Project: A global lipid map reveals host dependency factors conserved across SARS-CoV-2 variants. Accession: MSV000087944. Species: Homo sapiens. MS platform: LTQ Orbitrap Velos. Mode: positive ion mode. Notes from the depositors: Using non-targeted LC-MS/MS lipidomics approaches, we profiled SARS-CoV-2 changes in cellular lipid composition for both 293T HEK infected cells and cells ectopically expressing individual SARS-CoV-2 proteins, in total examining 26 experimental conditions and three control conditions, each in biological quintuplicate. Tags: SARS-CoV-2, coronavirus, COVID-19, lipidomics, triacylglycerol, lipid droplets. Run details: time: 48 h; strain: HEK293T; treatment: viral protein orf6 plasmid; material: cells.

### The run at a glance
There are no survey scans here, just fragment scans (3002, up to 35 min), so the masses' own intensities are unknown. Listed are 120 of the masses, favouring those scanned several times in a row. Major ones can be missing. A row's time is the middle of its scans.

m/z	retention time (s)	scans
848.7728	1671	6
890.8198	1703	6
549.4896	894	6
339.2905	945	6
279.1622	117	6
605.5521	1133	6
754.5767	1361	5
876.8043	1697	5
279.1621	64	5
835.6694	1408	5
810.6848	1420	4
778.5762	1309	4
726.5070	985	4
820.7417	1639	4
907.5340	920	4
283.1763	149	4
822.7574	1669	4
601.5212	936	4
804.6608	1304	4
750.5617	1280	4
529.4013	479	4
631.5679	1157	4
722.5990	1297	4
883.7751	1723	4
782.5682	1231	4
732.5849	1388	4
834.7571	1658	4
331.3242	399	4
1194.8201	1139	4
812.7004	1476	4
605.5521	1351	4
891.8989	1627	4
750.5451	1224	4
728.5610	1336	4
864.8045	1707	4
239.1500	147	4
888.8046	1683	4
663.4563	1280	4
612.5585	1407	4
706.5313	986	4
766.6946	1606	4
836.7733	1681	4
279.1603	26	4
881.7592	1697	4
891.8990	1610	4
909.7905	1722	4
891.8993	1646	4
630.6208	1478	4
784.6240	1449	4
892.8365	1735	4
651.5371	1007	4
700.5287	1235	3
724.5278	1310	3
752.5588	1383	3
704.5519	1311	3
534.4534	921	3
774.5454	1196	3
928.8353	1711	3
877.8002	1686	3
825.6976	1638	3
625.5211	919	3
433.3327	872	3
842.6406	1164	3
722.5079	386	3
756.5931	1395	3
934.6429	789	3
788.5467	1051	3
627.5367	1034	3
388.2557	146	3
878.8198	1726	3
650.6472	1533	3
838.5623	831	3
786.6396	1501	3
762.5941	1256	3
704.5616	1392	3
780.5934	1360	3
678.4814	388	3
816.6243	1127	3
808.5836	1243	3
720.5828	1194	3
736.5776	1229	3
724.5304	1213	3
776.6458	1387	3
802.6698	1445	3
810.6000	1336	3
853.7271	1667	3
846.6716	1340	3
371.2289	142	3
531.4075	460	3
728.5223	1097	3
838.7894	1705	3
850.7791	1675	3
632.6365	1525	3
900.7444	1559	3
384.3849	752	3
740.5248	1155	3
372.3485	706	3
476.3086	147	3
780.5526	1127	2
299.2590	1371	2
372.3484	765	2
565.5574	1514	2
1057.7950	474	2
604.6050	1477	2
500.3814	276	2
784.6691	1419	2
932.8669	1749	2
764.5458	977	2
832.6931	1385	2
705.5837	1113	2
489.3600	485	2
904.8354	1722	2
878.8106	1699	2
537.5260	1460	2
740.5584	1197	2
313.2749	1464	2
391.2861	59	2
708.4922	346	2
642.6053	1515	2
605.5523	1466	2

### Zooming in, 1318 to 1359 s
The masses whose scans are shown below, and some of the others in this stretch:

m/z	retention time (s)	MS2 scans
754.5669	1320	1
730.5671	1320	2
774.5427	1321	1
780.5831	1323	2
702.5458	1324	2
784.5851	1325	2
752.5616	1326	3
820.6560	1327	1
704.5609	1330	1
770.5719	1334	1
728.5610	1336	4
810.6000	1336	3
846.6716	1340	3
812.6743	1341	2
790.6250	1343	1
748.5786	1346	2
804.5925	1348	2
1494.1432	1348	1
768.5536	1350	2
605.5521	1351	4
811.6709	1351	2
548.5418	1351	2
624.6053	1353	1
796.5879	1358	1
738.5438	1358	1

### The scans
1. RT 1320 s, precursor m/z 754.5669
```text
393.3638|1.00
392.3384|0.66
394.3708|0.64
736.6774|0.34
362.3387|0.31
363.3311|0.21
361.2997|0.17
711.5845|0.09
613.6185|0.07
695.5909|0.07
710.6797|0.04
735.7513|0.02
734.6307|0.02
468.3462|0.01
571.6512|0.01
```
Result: Best ion formula, uncertain: C43H79NO7P+. The selected precursor is its M+2 isotope peak.

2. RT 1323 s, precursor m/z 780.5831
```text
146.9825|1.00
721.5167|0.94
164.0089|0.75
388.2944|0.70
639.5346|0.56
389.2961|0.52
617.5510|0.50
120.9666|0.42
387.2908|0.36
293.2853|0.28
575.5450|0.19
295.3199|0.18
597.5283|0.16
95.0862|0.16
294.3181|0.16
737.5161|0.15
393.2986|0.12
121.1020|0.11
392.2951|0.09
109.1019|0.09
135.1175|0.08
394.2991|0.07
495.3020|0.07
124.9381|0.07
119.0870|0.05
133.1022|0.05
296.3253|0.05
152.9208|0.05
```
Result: Low-mass fragments fit 135.1175 C10H15+, 121.1020 C9H13+, 109.1019 C8H13+, 95.0862 C7H11+.

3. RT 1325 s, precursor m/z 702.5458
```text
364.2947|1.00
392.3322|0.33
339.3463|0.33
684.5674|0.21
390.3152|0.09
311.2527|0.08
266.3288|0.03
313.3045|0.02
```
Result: The ion is C39H77NO7P+. This scan alone may not settle the call.

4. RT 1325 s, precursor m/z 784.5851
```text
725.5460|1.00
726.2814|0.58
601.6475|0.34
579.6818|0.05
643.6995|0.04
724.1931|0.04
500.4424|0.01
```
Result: Tentatively the lipid PC 34:0 (C42H84NO8P, [M+Na]+). This scan alone may not settle the call. (p = 0.62).
Assigned peaks:
- 725.5460 C40H79NaO7P+ loss of C2H5NO

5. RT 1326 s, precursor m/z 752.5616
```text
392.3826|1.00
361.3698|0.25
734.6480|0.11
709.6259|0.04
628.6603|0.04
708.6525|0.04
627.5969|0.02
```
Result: The ion is C43H79NO7P+. This scan alone may not settle the call. Some main peaks are unassigned, so the spectrum may be mixed.

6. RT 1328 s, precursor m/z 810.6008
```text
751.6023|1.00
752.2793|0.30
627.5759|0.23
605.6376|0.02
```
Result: The ion is C44H86NNaO8P+. This scan alone may not settle the call. (p = 0.92).
Assigned peaks:
- 751.6023 C43H85NaO6P+ loss of CHNO2

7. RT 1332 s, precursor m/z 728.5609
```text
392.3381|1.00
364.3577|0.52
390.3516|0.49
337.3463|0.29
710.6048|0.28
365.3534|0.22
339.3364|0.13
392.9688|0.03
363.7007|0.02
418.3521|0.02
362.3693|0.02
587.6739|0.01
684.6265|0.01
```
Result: Best ion formula, uncertain: C41H79NO7P+.

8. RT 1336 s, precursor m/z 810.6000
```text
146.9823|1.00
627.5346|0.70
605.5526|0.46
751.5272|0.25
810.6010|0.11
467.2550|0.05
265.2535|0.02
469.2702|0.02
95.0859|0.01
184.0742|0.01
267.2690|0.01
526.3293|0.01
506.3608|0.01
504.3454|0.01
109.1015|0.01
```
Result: Best ion formula, uncertain: C44H86NNaO8P+. This scan alone may not settle the call. (p = 0.89).
Assigned peaks:
- 810.6010 C44H86NNaO8P+ precursor
- 751.5272 C41H77NaO8P+ loss of C3H9N
- 627.5346 C39H72NaO4+
- 605.5526 C39H73O4+
- 467.2550 C23H41NaO6P+
- 146.9823 C2H5NaO4P+

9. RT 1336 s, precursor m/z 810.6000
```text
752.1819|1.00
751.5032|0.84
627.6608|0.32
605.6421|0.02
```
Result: Best ion formula, uncertain: C44H86NNaO8P+. This scan alone may not settle the call. Some main peaks are unassigned, so the spectrum may be mixed.

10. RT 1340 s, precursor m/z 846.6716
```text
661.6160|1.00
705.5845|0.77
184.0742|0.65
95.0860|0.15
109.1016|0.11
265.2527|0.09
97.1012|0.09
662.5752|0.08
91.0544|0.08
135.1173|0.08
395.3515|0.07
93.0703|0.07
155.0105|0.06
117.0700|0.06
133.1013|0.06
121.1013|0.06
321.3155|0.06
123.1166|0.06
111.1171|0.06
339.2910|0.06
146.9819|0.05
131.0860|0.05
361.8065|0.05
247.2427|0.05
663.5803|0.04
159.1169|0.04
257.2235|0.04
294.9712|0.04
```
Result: Low-mass fragments fit 135.1173 C10H15+, 133.1013 C10H13+, 121.1013 C9H13+, 117.0700 C9H9+, 111.1171 C8H15+, 109.1016 C8H13+, 97.1012 C7H13+, 95.0860 C7H11+, 93.0703 C7H9+, 91.0544 C7H7+.

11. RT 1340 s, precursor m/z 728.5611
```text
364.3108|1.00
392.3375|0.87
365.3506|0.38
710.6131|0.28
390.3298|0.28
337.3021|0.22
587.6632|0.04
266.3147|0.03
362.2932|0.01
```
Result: Best ion formula, uncertain: C41H79NO7P+. This scan alone may not settle the call.

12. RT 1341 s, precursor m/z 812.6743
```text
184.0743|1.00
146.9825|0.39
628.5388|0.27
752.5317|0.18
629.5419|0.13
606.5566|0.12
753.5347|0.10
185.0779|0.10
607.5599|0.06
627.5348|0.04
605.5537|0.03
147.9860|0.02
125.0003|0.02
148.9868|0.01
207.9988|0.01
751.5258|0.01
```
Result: Probably SM 42:3;O2, C47H91N2O6P, as [M+H]+. The selected precursor is its M+1 isotope peak. (p = 0.86)

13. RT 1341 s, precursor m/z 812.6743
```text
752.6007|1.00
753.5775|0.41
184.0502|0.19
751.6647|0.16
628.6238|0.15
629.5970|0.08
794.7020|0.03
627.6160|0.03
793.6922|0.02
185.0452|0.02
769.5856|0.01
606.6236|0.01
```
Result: Tentatively the lipid SM 42:3;O2 (C47H91N2O6P, [M+H]+). The selected precursor is its M+1 isotope peak. (p = 0.62)

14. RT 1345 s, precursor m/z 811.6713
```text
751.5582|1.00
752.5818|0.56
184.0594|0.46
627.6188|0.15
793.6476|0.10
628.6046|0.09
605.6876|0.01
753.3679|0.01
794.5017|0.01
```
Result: Best ion formula, uncertain: C47H92N2O6P+.

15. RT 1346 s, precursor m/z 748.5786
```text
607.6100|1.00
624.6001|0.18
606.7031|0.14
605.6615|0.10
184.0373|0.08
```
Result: Best ion formula, uncertain: C41H81NO8P+. The selected precursor is its M+2 isotope peak.

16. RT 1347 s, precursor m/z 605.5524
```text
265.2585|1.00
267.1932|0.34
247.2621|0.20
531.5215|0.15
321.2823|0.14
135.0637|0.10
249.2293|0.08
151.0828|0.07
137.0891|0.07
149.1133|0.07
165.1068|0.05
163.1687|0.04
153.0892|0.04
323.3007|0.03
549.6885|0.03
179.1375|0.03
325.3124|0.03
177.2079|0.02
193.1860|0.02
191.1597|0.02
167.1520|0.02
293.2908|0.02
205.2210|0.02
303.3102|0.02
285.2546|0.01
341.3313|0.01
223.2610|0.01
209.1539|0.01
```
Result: Best ion formula, uncertain: C39H73O4+. Some main peaks are unassigned, so the spectrum may be mixed.

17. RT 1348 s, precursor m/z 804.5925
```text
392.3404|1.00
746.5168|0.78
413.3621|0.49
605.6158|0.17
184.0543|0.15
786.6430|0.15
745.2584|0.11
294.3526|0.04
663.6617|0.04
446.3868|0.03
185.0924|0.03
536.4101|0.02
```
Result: The ion is C47H83NO7P+. This scan alone may not settle the call.

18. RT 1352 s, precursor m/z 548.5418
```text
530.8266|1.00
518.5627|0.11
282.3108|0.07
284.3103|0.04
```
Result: The ion is C36H70NO2+. This scan alone may not settle the call. Some main peaks are unassigned, so the spectrum may be mixed.

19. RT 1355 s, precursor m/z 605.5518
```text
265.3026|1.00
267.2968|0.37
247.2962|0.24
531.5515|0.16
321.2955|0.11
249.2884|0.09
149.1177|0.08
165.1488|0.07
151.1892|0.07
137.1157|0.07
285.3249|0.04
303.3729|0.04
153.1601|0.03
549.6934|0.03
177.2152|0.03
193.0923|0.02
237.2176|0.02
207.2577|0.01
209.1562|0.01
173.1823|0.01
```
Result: Best ion formula, uncertain: C39H73O4+. This scan alone may not settle the call. Some main peaks are unassigned, so the spectrum may be mixed.

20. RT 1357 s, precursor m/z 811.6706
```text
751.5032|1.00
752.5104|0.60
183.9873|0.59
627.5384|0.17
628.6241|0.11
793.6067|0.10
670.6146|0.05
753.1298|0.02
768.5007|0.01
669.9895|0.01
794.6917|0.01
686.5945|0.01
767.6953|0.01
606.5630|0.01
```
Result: Best ion formula, uncertain: C47H92N2O6P+. This scan alone may not settle the call. Some main peaks are unassigned, so the spectrum may be mixed.

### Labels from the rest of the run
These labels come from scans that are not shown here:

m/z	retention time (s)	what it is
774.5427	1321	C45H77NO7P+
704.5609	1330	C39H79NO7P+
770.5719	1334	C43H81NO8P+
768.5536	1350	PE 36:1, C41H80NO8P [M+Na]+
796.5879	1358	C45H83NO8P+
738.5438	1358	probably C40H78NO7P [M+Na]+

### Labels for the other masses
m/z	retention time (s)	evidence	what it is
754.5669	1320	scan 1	perhaps an isotope peak of C43H79NO7P+
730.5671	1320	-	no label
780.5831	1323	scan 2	no label
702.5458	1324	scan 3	probably C39H77NO7P+
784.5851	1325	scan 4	tentatively PC 34:0, C42H84NO8P [M+Na]+
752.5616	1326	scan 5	probably C43H79NO7P+ (the spectrum may be mixed)
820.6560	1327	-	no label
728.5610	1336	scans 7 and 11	tentatively C41H79NO7P+
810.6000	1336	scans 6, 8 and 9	probably C44H86NNaO8P+
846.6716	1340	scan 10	no label
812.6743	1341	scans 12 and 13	perhaps an isotope peak of C47H92N2O6P+
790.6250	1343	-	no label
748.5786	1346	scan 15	perhaps an isotope peak of C41H81NO8P+
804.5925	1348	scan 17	probably C47H83NO7P+
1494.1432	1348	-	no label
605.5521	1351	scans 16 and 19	tentatively C39H73O4+ (the spectrum may be mixed)
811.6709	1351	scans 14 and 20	tentatively C47H92N2O6P+
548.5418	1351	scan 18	probably C36H70NO2+ (the spectrum may be mixed)
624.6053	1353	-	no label